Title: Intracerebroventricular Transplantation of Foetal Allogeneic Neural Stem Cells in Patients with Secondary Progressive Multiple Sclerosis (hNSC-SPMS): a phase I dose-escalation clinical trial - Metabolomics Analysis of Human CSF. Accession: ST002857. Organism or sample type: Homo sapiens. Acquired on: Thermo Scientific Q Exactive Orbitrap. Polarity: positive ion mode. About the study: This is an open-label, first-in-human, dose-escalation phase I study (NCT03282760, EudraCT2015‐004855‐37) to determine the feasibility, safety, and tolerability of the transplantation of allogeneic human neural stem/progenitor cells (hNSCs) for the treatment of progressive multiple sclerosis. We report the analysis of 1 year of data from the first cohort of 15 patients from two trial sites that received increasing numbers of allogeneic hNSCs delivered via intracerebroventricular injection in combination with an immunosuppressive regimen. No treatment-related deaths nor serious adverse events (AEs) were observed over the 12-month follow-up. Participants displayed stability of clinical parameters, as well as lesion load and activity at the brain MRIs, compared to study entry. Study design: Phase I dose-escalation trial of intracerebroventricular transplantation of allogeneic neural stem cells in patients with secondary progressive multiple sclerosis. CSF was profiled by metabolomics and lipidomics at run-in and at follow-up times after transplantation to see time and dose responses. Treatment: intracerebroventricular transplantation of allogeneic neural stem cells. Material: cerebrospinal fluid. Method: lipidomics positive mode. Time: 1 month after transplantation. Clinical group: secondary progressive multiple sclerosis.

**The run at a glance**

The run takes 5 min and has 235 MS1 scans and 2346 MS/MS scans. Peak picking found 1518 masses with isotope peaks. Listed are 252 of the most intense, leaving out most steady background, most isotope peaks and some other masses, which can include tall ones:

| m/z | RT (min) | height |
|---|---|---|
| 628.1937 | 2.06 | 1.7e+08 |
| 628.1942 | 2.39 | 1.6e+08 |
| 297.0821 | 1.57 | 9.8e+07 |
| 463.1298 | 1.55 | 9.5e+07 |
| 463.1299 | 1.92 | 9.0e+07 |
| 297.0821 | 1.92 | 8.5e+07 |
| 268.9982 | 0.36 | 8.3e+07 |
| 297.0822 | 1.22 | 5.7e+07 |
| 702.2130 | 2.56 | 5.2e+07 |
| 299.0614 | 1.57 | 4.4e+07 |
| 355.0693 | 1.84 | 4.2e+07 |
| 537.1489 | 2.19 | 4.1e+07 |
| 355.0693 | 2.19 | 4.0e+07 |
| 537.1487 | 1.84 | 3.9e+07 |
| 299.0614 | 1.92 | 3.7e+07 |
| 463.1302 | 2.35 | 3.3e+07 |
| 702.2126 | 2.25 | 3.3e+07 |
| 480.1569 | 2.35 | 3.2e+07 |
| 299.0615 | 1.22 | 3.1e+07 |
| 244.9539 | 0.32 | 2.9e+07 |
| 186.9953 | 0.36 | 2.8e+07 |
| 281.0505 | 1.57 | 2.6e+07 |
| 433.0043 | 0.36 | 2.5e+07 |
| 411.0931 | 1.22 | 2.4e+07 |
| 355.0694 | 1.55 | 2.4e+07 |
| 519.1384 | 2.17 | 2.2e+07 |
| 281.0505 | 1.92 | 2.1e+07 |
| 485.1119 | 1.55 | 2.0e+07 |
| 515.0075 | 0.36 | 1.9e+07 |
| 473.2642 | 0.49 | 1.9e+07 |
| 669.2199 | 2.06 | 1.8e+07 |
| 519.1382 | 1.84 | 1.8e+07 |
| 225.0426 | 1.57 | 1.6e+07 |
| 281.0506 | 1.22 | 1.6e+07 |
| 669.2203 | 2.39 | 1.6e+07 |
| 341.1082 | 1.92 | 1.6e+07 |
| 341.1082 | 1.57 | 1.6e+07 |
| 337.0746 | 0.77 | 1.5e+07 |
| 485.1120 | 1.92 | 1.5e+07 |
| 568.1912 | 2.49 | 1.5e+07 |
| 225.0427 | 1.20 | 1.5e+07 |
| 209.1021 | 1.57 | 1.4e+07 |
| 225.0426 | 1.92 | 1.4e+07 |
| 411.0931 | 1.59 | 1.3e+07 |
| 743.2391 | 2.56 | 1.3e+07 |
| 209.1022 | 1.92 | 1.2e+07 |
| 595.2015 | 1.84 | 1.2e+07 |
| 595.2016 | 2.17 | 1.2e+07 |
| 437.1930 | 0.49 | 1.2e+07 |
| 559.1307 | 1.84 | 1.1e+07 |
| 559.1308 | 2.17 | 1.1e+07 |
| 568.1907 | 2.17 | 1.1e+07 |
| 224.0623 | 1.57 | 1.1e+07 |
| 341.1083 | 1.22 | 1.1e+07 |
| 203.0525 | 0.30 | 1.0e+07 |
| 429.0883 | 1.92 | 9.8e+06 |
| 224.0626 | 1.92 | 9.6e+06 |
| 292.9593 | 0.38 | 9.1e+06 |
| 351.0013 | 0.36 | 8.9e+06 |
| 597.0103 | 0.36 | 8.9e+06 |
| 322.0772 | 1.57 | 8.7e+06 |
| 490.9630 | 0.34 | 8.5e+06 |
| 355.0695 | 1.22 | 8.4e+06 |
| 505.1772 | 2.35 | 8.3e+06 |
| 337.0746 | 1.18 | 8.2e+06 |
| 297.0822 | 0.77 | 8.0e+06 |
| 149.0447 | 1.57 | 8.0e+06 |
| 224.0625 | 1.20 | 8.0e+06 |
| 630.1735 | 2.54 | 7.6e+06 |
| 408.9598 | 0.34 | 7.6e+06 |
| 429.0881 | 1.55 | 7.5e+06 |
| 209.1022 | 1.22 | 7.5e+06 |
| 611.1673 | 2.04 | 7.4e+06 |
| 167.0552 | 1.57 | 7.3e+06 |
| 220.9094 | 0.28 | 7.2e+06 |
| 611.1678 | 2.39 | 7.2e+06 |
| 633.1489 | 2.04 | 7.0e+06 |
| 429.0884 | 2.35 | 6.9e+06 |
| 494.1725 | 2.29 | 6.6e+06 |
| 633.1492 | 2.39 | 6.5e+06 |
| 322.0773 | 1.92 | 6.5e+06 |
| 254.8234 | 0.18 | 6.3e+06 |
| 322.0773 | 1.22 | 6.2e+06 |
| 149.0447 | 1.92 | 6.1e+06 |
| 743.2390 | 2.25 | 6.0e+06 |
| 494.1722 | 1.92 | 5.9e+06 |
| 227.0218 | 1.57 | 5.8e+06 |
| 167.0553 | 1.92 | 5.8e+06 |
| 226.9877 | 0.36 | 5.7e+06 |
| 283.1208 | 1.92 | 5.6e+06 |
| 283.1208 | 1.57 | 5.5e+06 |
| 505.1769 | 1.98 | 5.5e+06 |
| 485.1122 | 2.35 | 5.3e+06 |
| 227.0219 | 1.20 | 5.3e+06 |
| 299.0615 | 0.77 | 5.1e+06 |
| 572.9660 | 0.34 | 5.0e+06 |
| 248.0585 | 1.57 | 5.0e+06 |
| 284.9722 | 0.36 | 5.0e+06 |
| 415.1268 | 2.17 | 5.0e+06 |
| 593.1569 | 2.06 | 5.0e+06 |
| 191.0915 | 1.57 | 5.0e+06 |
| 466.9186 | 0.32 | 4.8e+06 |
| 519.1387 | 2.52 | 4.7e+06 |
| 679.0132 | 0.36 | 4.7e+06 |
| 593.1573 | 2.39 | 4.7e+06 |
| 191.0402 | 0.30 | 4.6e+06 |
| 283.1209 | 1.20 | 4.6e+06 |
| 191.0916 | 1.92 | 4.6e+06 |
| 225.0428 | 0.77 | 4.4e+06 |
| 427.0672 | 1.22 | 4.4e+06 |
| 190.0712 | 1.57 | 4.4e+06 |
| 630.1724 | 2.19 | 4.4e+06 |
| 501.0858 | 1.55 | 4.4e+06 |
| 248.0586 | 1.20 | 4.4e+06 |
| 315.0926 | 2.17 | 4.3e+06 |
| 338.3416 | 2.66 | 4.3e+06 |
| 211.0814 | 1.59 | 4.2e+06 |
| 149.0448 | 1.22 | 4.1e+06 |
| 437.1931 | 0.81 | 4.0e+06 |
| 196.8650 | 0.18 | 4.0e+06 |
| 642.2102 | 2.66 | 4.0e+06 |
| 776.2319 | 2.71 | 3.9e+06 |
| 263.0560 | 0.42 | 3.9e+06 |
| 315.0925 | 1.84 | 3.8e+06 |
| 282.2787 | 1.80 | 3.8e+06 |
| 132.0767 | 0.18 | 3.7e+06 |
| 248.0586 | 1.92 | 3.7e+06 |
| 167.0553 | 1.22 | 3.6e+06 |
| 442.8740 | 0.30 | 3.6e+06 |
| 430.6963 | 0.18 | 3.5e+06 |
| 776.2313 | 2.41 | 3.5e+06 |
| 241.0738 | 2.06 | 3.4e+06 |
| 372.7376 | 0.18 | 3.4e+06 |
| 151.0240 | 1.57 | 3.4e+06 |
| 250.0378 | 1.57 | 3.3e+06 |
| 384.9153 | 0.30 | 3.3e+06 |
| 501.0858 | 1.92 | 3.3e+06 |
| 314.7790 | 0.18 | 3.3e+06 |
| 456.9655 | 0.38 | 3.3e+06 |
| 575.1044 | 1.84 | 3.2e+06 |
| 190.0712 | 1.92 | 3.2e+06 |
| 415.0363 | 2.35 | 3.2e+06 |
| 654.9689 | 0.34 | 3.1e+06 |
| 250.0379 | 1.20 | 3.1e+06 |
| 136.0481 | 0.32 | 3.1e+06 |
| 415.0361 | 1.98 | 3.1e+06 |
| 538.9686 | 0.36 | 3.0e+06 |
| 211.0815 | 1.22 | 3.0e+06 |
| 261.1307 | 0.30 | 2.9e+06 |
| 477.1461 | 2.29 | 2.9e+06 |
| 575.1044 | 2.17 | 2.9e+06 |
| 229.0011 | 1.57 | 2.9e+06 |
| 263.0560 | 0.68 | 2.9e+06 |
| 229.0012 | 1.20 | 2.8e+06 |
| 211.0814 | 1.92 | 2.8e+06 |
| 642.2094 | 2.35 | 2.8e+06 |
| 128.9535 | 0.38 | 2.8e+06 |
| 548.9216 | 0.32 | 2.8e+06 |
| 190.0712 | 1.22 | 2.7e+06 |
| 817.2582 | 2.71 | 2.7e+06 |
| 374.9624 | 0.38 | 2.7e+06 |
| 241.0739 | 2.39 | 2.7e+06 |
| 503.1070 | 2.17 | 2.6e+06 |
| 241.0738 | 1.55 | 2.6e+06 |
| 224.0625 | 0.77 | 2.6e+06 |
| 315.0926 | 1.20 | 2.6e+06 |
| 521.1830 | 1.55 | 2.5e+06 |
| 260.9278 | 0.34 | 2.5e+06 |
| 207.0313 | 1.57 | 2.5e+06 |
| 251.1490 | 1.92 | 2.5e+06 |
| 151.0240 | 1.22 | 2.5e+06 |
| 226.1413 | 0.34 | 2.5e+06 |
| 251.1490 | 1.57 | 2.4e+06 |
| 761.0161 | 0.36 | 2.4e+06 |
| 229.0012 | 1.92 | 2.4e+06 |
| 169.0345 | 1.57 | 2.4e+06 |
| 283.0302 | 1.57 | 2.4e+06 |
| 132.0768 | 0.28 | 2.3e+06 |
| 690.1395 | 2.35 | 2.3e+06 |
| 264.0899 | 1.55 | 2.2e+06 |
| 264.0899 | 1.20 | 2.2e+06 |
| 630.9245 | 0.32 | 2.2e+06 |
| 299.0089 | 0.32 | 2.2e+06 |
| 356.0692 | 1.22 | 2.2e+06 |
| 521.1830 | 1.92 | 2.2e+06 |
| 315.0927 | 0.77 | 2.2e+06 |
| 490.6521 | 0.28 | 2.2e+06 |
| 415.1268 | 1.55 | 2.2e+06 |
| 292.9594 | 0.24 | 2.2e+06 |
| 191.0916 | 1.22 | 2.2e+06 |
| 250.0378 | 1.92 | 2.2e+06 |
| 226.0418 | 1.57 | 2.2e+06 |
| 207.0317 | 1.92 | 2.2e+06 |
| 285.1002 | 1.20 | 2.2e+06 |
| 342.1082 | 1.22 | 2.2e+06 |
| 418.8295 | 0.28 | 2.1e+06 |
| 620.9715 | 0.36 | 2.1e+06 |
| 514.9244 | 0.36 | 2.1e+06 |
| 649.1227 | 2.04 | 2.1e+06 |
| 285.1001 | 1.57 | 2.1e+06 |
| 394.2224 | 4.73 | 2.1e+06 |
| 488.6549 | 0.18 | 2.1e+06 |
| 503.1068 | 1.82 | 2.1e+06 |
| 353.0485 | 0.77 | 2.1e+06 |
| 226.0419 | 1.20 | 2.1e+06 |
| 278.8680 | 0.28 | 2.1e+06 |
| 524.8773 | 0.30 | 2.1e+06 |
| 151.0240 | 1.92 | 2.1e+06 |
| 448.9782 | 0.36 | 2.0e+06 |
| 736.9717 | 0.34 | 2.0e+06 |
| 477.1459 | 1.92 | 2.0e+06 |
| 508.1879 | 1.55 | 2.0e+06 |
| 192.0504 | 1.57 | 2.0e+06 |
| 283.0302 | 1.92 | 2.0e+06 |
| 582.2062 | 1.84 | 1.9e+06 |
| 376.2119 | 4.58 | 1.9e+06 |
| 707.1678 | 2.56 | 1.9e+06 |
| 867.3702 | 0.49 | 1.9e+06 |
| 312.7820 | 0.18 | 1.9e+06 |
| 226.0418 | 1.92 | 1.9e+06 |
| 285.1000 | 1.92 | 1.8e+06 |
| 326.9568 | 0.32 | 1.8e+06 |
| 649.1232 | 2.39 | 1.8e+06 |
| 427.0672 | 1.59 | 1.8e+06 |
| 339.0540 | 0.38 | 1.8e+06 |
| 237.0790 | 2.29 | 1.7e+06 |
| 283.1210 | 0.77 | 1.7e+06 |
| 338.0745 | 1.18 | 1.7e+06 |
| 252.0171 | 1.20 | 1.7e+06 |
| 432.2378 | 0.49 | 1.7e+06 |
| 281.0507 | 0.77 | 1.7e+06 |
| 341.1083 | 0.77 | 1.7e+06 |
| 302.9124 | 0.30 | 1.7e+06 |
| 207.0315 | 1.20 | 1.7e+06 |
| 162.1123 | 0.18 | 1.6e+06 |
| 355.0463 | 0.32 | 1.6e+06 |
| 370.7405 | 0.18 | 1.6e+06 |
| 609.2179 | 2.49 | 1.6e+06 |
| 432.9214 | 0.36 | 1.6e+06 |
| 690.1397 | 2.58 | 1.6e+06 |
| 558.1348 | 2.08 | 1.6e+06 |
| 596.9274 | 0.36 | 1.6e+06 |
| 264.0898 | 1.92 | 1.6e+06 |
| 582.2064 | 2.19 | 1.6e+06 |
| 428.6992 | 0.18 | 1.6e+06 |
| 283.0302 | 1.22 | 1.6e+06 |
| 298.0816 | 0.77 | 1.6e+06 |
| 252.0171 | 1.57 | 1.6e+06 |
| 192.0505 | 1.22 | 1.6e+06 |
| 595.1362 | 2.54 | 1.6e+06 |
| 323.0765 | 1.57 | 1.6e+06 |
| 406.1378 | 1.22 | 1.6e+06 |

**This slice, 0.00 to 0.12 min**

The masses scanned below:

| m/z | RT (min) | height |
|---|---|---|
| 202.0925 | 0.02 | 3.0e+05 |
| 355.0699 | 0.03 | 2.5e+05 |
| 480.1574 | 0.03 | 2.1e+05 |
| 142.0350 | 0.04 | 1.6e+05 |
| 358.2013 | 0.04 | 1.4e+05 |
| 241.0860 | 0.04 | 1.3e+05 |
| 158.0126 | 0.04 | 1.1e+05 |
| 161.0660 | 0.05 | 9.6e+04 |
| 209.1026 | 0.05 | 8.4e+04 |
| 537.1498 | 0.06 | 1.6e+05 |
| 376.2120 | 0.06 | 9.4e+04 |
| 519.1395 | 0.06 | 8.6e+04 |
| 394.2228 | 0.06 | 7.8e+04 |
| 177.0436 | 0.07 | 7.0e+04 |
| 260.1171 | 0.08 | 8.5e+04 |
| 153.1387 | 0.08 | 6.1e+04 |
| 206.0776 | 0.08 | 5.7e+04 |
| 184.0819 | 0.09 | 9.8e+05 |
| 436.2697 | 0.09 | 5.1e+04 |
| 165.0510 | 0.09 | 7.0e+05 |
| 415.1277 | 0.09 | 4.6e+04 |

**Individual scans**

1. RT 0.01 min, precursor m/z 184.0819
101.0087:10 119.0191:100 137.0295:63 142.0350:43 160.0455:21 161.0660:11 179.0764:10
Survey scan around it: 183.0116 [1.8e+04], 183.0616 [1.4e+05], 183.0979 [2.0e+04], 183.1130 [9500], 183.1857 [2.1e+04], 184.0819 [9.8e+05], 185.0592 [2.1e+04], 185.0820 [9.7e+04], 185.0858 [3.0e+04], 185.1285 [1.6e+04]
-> Probably not a sample metabolite as such: magnesium adduct ion, MgC7H14NO3+. Estimated probability 0.67.

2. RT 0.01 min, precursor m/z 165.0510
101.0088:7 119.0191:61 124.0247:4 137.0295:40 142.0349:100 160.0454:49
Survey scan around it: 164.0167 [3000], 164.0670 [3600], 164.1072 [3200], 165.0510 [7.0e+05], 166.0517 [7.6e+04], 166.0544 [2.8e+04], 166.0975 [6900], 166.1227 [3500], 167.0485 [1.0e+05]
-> Probably not a sample metabolite as such: magnesium adduct ion, MgC6H9N2O2+. Estimated probability 0.76.

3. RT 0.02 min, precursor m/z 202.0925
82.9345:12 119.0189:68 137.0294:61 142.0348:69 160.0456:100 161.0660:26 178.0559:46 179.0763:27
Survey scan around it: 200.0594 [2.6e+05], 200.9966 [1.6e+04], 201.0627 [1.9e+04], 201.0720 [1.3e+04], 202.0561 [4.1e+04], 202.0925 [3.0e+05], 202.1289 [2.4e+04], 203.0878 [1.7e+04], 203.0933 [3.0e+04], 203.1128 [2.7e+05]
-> Probably not a sample metabolite as such: magnesium adduct ion, MgC7H16NO4+. Estimated probability 0.63.

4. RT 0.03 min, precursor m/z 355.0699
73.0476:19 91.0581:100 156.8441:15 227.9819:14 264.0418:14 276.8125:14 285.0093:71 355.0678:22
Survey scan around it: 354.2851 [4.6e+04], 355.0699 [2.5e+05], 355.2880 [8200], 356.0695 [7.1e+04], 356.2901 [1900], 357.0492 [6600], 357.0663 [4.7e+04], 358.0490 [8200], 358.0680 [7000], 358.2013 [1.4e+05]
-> Likely siloxane background ion. Estimated probability 0.95.

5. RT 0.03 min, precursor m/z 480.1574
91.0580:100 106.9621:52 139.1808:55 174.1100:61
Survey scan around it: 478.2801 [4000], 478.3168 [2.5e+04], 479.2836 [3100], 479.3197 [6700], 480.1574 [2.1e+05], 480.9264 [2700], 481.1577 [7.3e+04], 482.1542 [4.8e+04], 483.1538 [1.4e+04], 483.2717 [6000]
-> Ion formula probably C23H25F3N3O3S+. This ion alone may not settle the call. Estimated probability 0.88.
Peaks:
- 174.1100 = C9H14F2N+
- 91.0580 = C4H11S+

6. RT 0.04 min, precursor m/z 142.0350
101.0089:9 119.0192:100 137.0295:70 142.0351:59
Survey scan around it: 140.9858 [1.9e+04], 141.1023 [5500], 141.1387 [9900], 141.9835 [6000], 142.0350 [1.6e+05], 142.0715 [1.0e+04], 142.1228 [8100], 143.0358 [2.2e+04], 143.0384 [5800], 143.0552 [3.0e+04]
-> Probably not a sample metabolite as such: magnesium adduct ion, MgC4H8NO3+. Estimated probability 0.95.

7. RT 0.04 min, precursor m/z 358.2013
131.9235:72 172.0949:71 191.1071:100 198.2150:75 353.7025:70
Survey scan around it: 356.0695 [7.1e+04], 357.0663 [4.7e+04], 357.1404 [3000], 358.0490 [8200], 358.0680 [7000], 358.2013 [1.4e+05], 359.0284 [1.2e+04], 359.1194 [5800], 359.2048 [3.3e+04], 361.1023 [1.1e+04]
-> Ion formula C21H28NO4+; adduct and structure open. Some main peaks are unassigned, so the spectrum may be mixed.

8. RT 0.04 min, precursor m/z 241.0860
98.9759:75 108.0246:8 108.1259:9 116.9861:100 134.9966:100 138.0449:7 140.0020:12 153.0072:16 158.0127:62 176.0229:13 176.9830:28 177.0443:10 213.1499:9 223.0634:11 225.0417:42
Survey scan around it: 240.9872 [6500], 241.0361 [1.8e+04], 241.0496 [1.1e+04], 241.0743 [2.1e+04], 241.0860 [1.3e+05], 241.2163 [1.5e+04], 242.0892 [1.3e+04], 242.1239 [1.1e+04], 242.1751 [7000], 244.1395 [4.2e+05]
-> Probably not a sample metabolite as such: calcium adduct ion, CaC9H17N2O3+. Estimated probability 0.76.

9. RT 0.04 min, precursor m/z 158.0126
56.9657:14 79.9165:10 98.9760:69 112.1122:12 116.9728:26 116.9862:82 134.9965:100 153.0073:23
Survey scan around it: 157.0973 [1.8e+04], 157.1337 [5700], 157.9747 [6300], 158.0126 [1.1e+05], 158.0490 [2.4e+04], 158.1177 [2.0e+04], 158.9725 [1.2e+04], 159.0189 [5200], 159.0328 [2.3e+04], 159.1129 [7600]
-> Likely inorganic or metal-containing ion. Estimated probability 0.80.

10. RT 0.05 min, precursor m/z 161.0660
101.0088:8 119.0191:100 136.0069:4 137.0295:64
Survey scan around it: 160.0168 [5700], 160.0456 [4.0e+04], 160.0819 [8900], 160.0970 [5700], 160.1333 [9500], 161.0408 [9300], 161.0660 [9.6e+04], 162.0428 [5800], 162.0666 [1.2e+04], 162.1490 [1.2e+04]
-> Probably not a sample metabolite as such: magnesium adduct ion, MgC5H13O4+. Estimated probability 0.81.

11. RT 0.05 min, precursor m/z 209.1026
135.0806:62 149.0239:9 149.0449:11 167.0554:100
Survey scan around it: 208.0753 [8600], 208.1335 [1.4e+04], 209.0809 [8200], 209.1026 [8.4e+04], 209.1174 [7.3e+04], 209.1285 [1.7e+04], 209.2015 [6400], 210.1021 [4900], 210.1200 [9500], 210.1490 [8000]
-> Ion formula probably C8H17O6+. Estimated probability 0.56. The spectrum may be mixed.
Ranked candidates for C8H16O6 [M+H]+:
- 0.19 propan-2-yl (2S,3R,4R)-2,3,4,5-tetrahydroxypentanoate, CC(C)OC(=O)C(O)C(O)C(O)CO
- 0.81 other
Peaks:
- 167.0554 = C5H11O6+ (loss of C3H6)
- 149.0449 = C5H9O5+ (loss of C3H8O)

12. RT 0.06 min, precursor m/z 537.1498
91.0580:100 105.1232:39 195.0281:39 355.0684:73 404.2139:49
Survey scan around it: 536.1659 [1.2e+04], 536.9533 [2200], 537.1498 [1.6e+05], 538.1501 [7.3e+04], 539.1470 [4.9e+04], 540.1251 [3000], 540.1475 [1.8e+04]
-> Likely siloxane background ion. This scan alone may not settle the call. Estimated probability 0.93.

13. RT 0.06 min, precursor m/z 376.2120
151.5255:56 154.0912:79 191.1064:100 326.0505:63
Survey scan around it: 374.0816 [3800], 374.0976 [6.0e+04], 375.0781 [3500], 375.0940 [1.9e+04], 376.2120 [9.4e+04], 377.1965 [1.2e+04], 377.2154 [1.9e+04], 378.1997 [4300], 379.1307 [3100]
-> Ion formula C21H30NO5+; adduct and structure open. This scan alone may not settle the call. Some main peaks are unassigned, so the spectrum may be mixed.

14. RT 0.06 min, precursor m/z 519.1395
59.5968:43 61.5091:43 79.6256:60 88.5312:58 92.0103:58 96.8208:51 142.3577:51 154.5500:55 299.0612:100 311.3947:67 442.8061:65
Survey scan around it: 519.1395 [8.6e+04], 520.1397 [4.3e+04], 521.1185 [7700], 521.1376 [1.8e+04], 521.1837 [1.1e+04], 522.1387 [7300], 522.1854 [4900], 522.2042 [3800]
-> Likely siloxane background ion. This scan alone may not settle the call. Estimated probability 0.93.

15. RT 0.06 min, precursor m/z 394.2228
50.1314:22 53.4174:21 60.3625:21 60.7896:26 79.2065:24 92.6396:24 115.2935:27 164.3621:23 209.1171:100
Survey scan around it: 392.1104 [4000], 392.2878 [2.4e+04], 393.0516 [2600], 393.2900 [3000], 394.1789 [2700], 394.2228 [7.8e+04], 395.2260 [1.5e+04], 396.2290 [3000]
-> Ion formula C21H32NO6+; adduct and structure open. This scan alone may not settle the call. Some main peaks are unassigned, so the spectrum may be mixed.

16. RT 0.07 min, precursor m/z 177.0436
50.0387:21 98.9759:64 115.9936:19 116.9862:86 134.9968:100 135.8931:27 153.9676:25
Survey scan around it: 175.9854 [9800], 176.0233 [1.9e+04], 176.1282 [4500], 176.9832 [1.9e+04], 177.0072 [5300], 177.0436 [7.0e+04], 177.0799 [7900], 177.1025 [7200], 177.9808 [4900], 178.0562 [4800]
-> Probably not a sample metabolite as such: calcium adduct ion, CaC5H13O4+. Estimated probability 0.96.

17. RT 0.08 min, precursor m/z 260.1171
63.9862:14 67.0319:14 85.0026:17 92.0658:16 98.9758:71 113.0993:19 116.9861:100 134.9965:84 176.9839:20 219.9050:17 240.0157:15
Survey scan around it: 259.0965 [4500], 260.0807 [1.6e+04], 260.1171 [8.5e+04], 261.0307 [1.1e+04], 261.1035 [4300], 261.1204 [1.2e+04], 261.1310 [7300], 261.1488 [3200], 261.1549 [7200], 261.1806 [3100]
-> Probably not a sample metabolite as such: calcium adduct ion, CaC10H22NO4+. Estimated probability 0.51.

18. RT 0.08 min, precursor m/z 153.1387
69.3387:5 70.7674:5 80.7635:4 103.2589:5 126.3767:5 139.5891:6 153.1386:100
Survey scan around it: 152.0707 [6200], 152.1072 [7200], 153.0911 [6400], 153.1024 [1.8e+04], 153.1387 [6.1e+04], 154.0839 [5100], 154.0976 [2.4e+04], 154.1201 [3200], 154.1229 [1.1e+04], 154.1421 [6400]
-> Ion formula C9H17N2+; adduct and structure open. This scan alone may not settle the call.

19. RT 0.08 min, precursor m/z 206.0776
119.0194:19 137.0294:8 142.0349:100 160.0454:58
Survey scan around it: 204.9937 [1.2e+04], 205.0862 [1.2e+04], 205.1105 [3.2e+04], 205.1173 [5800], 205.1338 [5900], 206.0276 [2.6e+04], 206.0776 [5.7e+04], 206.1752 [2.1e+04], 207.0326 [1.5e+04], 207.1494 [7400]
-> Probably not a sample metabolite as such: magnesium adduct ion, MgC8H12N3O2+. Estimated probability 0.63. The spectrum may be mixed.

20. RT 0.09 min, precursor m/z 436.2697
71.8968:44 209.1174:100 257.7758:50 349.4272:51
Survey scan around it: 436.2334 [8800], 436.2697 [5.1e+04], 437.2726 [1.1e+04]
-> Ion formula probably C24H38NO6+. Some main peaks are unassigned, so the spectrum may be mixed.

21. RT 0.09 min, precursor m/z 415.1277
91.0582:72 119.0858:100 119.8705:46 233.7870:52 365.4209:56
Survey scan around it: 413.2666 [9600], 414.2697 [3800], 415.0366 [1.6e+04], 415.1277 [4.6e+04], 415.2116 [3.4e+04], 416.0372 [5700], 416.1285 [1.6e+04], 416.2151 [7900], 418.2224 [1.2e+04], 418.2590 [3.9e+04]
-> Likely siloxane background ion. This scan alone may not settle the call. Estimated probability 0.93. The spectrum may be mixed.

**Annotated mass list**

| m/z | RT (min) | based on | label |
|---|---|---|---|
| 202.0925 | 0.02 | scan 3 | probably a magnesium adduct ion |
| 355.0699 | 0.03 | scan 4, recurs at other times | probably a siloxane background ion (perhaps background, or a peak's tail) |
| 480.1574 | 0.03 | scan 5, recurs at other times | tentatively C23H25F3N3O3S+ (perhaps background, or a peak's tail) |
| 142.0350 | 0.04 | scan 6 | probably a magnesium adduct ion |
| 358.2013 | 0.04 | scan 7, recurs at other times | probably C21H28NO4+ (the spectrum may be mixed) (perhaps background, or a peak's tail) |
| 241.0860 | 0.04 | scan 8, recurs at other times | probably a calcium adduct ion (perhaps background, or a peak's tail) |
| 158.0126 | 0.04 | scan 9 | probably an inorganic or metal-containing ion |
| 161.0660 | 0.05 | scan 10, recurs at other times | probably a magnesium adduct ion (perhaps background, or a peak's tail) |
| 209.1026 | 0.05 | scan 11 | tentatively C8H17O6+ (the spectrum may be mixed) |
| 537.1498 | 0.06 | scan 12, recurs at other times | probably a siloxane background ion (perhaps background, or a peak's tail) |
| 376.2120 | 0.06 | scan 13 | probably C21H30NO5+ (the spectrum may be mixed) |
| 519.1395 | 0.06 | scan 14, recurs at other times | probably a siloxane background ion (perhaps background, or a peak's tail) |
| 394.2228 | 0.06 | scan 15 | probably C21H32NO6+ (the spectrum may be mixed) |
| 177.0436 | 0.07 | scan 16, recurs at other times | probably a calcium adduct ion (perhaps background, or a peak's tail) |
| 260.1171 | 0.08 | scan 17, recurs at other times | probably a calcium adduct ion (perhaps background, or a peak's tail) |
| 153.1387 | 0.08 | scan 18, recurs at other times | probably C9H17N2+ (perhaps background, or a peak's tail) |
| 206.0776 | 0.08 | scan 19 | probably a magnesium adduct ion |
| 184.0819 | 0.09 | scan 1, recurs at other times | probably a magnesium adduct ion (perhaps background, or a peak's tail) |
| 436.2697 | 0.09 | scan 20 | tentatively C24H38NO6+ (the spectrum may be mixed) |
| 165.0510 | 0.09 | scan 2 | probably a magnesium adduct ion |
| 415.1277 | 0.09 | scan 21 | probably a siloxane background ion |